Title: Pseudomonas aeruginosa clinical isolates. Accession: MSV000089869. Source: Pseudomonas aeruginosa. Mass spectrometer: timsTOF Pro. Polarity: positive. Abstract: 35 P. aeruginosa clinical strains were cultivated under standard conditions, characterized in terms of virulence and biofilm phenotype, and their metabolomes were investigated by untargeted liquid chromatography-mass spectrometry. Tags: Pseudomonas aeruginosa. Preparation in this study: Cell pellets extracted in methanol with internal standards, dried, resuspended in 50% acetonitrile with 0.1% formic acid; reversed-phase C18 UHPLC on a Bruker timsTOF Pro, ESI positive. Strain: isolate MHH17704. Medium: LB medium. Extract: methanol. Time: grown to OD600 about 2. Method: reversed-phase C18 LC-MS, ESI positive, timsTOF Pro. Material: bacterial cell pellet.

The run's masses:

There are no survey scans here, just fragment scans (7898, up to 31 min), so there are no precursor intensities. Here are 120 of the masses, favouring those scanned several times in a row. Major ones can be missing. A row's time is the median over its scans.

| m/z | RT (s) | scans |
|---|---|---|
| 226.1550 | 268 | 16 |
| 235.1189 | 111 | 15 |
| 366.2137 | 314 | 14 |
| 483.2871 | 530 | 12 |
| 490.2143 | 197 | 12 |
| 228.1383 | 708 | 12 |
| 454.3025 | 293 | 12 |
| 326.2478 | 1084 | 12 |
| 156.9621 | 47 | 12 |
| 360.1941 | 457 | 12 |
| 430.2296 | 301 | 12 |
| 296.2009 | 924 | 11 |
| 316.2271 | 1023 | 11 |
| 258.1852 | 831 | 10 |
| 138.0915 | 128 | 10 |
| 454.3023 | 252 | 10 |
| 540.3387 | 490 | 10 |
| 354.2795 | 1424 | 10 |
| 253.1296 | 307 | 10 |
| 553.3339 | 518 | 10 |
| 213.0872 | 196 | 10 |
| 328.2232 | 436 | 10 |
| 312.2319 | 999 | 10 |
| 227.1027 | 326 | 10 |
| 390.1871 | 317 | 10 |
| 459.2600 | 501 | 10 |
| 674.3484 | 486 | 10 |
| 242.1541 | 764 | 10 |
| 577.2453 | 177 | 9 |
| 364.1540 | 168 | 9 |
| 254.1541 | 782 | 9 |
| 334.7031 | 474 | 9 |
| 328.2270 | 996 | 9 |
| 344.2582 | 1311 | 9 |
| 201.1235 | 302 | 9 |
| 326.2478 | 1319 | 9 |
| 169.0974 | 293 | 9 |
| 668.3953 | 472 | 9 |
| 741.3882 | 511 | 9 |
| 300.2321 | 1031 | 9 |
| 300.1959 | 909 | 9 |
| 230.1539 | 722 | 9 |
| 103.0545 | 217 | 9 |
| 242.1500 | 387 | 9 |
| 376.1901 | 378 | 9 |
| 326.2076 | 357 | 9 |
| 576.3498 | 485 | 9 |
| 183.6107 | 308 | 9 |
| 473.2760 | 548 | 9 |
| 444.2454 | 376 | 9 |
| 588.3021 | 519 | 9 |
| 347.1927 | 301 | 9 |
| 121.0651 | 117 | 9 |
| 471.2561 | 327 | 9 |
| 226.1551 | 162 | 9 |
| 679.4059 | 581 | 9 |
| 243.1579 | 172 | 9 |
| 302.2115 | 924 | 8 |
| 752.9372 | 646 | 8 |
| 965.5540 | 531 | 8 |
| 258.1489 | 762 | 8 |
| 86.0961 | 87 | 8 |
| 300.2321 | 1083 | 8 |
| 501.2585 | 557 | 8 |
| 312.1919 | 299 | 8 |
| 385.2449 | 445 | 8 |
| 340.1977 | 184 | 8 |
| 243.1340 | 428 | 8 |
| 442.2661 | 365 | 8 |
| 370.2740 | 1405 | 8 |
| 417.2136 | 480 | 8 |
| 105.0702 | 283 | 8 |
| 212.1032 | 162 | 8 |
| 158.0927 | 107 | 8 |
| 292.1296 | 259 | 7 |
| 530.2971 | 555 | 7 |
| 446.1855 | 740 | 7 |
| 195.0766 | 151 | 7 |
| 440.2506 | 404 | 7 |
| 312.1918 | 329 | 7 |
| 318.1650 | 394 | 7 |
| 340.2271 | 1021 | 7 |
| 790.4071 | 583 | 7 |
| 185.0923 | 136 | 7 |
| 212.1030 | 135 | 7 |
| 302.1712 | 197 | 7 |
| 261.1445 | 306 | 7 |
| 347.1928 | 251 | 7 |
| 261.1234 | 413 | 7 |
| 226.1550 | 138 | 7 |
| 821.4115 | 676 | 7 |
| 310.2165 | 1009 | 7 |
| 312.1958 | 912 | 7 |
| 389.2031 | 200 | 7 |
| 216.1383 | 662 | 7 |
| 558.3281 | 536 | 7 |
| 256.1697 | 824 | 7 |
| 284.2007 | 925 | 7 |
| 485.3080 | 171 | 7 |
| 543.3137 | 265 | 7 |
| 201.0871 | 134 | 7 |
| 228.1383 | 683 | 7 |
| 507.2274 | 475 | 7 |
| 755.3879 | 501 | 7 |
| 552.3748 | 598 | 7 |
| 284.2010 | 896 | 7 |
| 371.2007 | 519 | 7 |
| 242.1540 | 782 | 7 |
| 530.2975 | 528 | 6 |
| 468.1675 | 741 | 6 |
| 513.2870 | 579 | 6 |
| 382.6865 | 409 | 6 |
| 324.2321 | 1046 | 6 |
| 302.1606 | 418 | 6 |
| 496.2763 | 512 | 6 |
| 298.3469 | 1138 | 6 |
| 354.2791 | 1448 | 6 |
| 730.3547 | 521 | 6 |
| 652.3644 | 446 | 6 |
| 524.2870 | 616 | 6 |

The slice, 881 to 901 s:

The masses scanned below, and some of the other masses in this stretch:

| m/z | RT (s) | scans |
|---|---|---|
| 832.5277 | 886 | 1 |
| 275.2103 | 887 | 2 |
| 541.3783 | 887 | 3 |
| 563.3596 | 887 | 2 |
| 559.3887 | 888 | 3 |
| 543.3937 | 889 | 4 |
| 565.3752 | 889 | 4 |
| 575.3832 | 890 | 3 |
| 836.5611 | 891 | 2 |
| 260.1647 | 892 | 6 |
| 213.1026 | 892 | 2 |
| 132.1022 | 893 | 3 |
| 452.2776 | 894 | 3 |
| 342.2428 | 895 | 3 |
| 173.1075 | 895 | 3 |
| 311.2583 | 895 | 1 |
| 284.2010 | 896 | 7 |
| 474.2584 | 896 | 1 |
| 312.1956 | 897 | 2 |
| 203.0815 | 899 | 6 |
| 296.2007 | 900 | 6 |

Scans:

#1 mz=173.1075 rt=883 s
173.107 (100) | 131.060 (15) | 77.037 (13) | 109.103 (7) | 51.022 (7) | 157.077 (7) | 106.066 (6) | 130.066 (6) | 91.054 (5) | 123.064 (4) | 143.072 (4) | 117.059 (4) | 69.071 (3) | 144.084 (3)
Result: Composition C11H13N2+; not identified further.

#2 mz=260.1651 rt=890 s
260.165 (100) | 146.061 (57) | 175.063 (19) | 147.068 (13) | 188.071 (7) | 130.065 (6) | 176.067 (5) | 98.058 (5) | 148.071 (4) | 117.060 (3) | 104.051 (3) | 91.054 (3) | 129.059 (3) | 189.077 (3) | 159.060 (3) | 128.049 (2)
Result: [M+H]+ of C16H21NO2; best candidate, uncertain: 2-heptyl-3-hydroxy-4(1H)-Quinolone, CCCCCCCc1nc2ccccc2c(O)c1O. Estimated probability 0.69. Class: Quinolines and derivatives.
Structure candidates for C16H21NO2 [M+H]+, most likely first:
- 2-heptyl-3-hydroxy-4(1H)-Quinolone, CCCCCCCc1nc2ccccc2c(O)c1O: 69%
- not listed: 31%
Fragment ions:
- 260.165 C16H22NO2+ precursor
- 188.071 C11H10NO2+ (loss of C5H12)
- 175.063 C10H9NO2+•
- 147.068 C9H9NO+•
- 146.061 C9H8NO+ (loss of C7H14O)
- 130.065 C9H8N+ (loss of C7H14O2)
- 128.049 C9H6N+ (loss of C7H16O2)
- 91.054 C7H7+ (loss of C9H15NO2)

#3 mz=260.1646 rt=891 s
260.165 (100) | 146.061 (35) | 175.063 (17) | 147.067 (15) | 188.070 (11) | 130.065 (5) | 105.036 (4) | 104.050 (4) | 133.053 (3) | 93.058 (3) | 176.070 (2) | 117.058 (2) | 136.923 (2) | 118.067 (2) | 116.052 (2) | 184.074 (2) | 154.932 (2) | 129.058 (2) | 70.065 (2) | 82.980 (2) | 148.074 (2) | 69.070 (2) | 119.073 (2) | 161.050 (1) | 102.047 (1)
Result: [M+H]+ of C16H21NO2; best candidate, uncertain: 2-heptyl-3-hydroxy-4(1H)-Quinolone, CCCCCCCc1nc2ccccc2c(O)c1O. Estimated probability 0.70. Class: Quinolines and derivatives.
Structure candidates for C16H21NO2 [M+H]+, most likely first:
- 2-heptyl-3-hydroxy-4(1H)-Quinolone, CCCCCCCc1nc2ccccc2c(O)c1O: 70%
- not listed: 30%
Fragment ions:
- 260.165 C16H22NO2+ precursor
- 188.070 C11H10NO2+ (loss of C5H12)
- 176.070 C10H10NO2+ (loss of C6H12)
- 175.063 C10H9NO2+•
- 147.067 C9H9NO+•
- 146.061 C9H8NO+ (loss of C7H14O)
- 130.065 C9H8N+ (loss of C7H14O2)
- 104.050 C7H6N+ (loss of C9H16O2)
- 70.065 C4H8N+ (loss of C12H14O2)
- 69.070 C5H9+ (loss of C11H13NO2)

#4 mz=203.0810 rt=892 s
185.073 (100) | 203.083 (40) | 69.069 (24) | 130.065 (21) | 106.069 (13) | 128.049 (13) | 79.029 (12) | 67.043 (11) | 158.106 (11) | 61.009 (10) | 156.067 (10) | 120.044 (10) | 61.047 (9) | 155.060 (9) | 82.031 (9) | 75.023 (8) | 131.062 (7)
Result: Tentative composition C11H11N2O2+.

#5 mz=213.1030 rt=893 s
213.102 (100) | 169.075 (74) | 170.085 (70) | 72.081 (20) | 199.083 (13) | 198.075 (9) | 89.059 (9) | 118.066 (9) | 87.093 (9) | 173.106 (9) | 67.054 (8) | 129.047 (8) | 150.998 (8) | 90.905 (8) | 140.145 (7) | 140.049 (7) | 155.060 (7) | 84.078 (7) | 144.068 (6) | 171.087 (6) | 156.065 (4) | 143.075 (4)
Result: Composition C13H13N2O+; not identified further. This scan alone may not settle the call.

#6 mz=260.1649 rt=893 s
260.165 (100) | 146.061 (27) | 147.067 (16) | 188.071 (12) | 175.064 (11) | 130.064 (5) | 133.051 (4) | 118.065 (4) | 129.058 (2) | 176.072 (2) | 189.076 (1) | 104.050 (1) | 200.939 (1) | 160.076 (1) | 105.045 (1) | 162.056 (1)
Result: [M+H]+ of C16H21NO2, probably 2-heptyl-3-hydroxy-4(1H)-Quinolone, CCCCCCCc1nc2ccccc2c(O)c1O. Estimated probability 0.70.
Structure candidates for C16H21NO2 [M+H]+, most likely first:
- 2-heptyl-3-hydroxy-4(1H)-Quinolone, CCCCCCCc1nc2ccccc2c(O)c1O: 70%
- not listed: 30%
Fragment ions:
- 260.165 C16H22NO2+ precursor
- 188.071 C11H10NO2+ from *CCc1nc2ccccc2c(O)c1O
- 176.072 C10H10NO2+ from *Cc1nc2ccccc2c(O)c1O
- 175.064 C10H9NO2+•
- 162.056 C9H8NO2+ from *c1nc2ccccc2c(O)c1O
- 160.076 C10H10NO+ (loss of C6H12O)
- 147.067 C9H9NO+•
- 146.061 C9H8NO+ (loss of C7H14O)
- 130.064 C9H8N+ (loss of C7H14O2)
- 118.065 C8H8N+ (loss of C8H14O2)
- 104.050 C7H6N+ (loss of C9H16O2)

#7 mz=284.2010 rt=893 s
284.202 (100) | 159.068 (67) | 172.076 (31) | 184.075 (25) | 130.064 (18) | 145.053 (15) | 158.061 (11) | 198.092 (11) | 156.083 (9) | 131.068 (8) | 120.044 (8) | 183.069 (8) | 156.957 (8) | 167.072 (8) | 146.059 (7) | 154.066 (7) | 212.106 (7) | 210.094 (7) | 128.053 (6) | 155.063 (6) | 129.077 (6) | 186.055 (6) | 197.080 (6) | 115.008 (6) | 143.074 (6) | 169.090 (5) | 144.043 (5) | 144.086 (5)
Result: Ranked ion formulas (unconfirmed): C19H26NO+ 0.76. Top candidate: [M+H]+ of C19H25NO. If C19H26NO+: assigned product ions: 212.106 C14H14NO+, 198.092 C13H12NO+, 184.075 C12H10NO+, 172.076 C11H10NO+, 158.061 C10H8NO+, 154.066 C11H8N+, 120.044 C7H6NO+.

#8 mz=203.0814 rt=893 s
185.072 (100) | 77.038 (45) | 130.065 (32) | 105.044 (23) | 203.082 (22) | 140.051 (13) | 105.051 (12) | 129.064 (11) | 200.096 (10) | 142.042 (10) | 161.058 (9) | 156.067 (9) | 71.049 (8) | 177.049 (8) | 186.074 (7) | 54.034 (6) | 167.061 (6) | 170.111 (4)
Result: [M+H]+ of C11H10N2O2, probably Vasicinone, O=c1c2ccccc2nc2n1CCC2O. Estimated probability 0.84. Class: Diazanaphthalenes.
Structure candidates for C11H10N2O2 [M+H]+, most likely first:
- Vasicinone, O=c1c2ccccc2nc2n1CCC2O: 84%
- not listed: 16%
Fragment ions:
- 203.082 C11H11N2O2+ precursor
- 185.072 C11H9N2O+ (loss of H2O)
- 167.061 C11H7N2+ (loss of 2 H2O)
- 130.065 C9H8N+ (loss of C2H3NO2)
- 77.038 C6H5+ phenyl
- 71.049 C4H7O+ (loss of C7H4N2O)
- 54.034 C3H4N+ (loss of C8H7NO2)

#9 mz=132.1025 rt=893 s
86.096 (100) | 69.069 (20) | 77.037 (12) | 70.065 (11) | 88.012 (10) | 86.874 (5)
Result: Tentatively Isoleucine, CCC(C)C(N)C(=O)O or a related isomer (C6H13NO2, [M+H]+). Estimated probability 0.55. Class: Carboxylic acids and derivatives.
Fragment ions:
- 86.096 C5H12N+ (loss of CH2O2)
- 70.065 C4H8N+ (loss of C2H6O2)
- 69.069 C5H9+ (loss of CH5NO2)

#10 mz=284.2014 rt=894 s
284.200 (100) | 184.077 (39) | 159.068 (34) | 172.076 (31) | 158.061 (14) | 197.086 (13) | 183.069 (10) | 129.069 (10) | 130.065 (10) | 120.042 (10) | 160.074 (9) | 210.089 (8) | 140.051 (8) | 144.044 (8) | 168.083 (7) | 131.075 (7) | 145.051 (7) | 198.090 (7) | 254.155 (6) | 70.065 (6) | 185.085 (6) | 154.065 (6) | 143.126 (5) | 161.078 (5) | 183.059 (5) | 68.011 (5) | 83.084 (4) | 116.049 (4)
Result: By mass alone: 116.049 C8H6N+, 70.065 C4H8N+. Possible markers: 70.065 (proline immonium).

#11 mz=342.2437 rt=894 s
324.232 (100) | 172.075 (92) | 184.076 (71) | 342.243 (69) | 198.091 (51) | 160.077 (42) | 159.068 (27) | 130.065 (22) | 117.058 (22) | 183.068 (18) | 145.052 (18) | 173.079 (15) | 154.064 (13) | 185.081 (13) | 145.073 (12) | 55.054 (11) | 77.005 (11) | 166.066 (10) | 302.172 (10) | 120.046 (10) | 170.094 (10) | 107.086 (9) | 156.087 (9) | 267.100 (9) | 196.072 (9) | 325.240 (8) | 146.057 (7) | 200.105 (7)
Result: Ranked ion formulas (unconfirmed): C22H32NO2+ 0.84. Top candidate: [M+H]+ of C22H31NO2. If C22H32NO2+: assigned ions: 324.232 C22H30NO+, 198.091 C13H12NO+, 184.076 C12H10NO+, 172.075 C11H10NO+, 166.066 C12H8N+, 160.077 C10H10NO+, 130.065 C9H8N+, 107.086 C8H11+, 55.054 C4H7+.

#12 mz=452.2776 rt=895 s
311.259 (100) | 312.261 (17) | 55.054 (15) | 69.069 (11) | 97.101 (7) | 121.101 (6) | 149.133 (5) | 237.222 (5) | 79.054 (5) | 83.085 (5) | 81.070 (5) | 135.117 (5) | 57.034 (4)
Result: Level 3: LPE 16:1 | C21H42NO7P | [M+H]+. Double-bond position and branching are not determined.
Fragment ions:
- 311.259 C19H35O3+ (loss of C2H8NO4P)
- 237.222 C16H29O+
- 149.133 C11H17+
- 135.117 C10H15+
- 121.101 C9H13+
- 97.101 C7H13+
- 83.085 C6H11+
- 81.070 C6H9+
- 79.054 C6H7+
- 57.034 C3H5O+
- 55.054 C4H7+

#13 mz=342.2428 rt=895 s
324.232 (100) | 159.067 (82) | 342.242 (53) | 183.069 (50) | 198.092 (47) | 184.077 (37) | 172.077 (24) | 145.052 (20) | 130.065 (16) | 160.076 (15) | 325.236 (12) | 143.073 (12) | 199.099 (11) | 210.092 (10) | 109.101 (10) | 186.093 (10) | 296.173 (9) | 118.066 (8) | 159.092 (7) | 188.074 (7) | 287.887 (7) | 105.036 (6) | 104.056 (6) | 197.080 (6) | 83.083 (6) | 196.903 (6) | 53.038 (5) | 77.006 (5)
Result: Precursor loses H2O to 324.232. By mass alone: 130.065 C9H8N+, 109.101 C8H13+, 53.038 C4H5+. Possible markers: 130.065 (indole methylene).

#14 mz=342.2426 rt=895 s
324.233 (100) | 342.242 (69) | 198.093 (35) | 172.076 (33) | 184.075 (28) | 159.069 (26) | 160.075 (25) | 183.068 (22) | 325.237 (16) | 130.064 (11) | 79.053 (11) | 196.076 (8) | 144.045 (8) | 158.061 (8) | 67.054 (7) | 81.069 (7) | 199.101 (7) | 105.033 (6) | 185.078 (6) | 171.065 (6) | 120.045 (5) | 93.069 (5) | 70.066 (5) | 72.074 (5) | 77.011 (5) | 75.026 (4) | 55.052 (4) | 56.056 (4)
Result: Likely formula C22H31NO2 ([M+H]+, ion C22H32NO2+). Estimated probability 0.88.
Fragment ions:
- 342.242 C22H32NO2+ precursor
- 324.233 C22H30NO+ (loss of H2O)
- 184.075 C12H10NO+ (loss of C10H22O)
- 183.068 C12H9NO+•
- 172.076 C11H10NO+ (loss of C11H22O)
- 159.069 C10H9NO+•
- 158.061 C10H8NO+ (loss of C12H24O)
- 144.045 C9H6NO+ (loss of C13H26O)
- 120.045 C7H6NO+
- 105.033 C7H5O+
- 93.069 C7H9+
- 81.069 C6H9+
- 70.066 C4H8N+
- 67.054 C5H7+

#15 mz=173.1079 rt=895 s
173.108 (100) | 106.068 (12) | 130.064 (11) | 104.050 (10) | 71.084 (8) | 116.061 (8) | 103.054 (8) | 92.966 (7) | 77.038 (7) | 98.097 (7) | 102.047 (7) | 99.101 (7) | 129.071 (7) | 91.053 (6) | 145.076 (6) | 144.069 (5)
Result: Composition C11H13N2+; not identified further. This scan alone may not settle the call.

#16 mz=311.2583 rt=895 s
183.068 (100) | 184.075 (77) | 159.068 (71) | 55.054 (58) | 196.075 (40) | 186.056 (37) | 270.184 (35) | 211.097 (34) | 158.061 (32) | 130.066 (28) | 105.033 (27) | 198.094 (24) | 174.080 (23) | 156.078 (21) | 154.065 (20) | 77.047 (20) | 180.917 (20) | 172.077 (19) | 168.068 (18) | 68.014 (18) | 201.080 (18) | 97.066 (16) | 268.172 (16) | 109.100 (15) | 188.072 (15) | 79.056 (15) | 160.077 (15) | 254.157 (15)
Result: By mass alone: 68.014 C3H2NO+, 55.054 C4H7+.

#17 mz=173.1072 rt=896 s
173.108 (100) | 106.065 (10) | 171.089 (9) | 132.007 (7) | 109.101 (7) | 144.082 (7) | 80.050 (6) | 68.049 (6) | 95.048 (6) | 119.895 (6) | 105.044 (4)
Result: Composition C11H13N2+; not identified further.

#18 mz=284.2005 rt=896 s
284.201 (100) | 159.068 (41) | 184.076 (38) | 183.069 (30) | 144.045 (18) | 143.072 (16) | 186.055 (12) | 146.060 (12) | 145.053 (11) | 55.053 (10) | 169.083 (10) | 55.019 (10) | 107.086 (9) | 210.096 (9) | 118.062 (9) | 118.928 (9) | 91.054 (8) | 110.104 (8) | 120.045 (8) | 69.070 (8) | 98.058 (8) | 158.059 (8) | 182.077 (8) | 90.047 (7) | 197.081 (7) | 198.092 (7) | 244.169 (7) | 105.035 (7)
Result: By mass alone: 107.086 C8H11+, 91.054 C7H7+, 69.070 C5H9+. Possible markers: 91.054 (benzyl or tropylium).

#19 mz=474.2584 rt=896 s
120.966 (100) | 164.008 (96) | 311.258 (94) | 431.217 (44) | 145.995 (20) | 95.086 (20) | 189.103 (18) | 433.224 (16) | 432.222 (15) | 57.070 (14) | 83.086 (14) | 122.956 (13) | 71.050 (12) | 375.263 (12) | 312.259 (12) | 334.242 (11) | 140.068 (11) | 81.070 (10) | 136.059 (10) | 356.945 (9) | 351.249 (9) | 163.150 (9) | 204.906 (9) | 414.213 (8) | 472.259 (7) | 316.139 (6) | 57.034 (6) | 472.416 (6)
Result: Elutes with scan 12, and together they fit one molecule, C21H42NO7P, as [M+H]+ there and [M+Na]+ here. So this ion is probably C21H42NNaO7P+.
Fragment ions:
- 431.217 C19H37NaO7P+ (loss of C2H5N)
- 375.263 C18H41NaO4P+ (loss of C3HNO3)
- 311.258 C19H35O3+ (loss of C2H7NNaO4P)
- 164.008 C2H8NNaO4P+
- 140.068 C5H11NNaO2+
- 95.086 C7H11+
- 83.086 C6H11+
- 81.070 C6H9+
- 71.050 C4H7O+
- 57.070 C4H9+
- 57.034 C3H5O+

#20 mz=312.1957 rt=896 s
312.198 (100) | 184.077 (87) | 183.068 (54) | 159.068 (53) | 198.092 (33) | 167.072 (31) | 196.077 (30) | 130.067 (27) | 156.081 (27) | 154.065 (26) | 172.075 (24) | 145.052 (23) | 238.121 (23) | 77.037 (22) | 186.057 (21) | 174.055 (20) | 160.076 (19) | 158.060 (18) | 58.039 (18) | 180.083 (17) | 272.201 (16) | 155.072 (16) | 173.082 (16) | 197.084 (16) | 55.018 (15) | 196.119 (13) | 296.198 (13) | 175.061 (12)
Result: Ranked ion formulas (unconfirmed): C20H26NO2+ 0.93. Top candidate: [M+H]+ of C20H25NO2. If C20H26NO2+: fragments: 198.092 C13H12NO+, 196.077 C13H10NO+, 184.077 C12H10NO+, 174.055 C10H8NO2+, 172.075 C11H10NO+, 160.076 C10H10NO+, 158.060 C10H8NO+, 156.081 C11H10N+, 154.065 C11H8N+, 55.018 C3H3O+.

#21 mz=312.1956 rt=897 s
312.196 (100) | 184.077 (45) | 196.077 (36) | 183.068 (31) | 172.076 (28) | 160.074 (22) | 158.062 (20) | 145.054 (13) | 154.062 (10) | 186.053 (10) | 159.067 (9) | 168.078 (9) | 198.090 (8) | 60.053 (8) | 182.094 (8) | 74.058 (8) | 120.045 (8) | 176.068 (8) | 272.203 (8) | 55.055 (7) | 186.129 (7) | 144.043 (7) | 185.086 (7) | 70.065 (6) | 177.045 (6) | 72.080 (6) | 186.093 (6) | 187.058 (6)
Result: By mass alone: 70.065 C4H8N+.

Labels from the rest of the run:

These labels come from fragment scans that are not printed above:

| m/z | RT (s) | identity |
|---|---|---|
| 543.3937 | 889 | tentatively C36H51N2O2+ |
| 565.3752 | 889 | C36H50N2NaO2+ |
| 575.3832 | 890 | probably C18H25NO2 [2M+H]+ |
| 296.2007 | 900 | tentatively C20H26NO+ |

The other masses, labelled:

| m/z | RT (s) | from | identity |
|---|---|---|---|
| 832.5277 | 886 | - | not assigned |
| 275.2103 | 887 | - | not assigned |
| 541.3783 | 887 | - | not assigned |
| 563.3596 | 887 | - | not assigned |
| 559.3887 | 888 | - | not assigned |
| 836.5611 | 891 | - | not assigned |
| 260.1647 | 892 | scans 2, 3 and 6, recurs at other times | likely 2-heptyl-3-hydroxy-4(1H)-Quinolone, C16H21NO2 [M+H]+ (perhaps background, or a peak's tail) |
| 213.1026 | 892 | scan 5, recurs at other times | probably C13H13N2O+ (perhaps background, or a peak's tail) |
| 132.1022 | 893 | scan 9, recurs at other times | tentatively Isoleucine or an isomer, C6H13NO2 [M+H]+ (perhaps background, or a peak's tail) |
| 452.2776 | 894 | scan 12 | LPE 16:1, C21H42NO7P [M+H]+ |
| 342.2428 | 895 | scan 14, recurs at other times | probably C22H31NO2 [M+H]+ (perhaps background, or a peak's tail) |
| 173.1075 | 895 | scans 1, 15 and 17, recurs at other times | probably C11H13N2+ (perhaps background, or a peak's tail) |
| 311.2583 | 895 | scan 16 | not assigned |
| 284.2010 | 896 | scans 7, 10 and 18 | not assigned |
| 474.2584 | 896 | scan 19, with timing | probably [M+Na]+ of the molecule that gives 452.2776 (LPE 16:1) |
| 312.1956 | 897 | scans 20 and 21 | not assigned |
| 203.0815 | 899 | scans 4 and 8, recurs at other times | likely Vasicinone, C11H10N2O2 [M+H]+ (perhaps background, or a peak's tail) |

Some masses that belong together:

- At 894 s, 2 masses probably come from one molecule, LPE 16:1 (C21H42NO7P): 452.2776 [M+H]+ and 474.2584 [M+Na]+.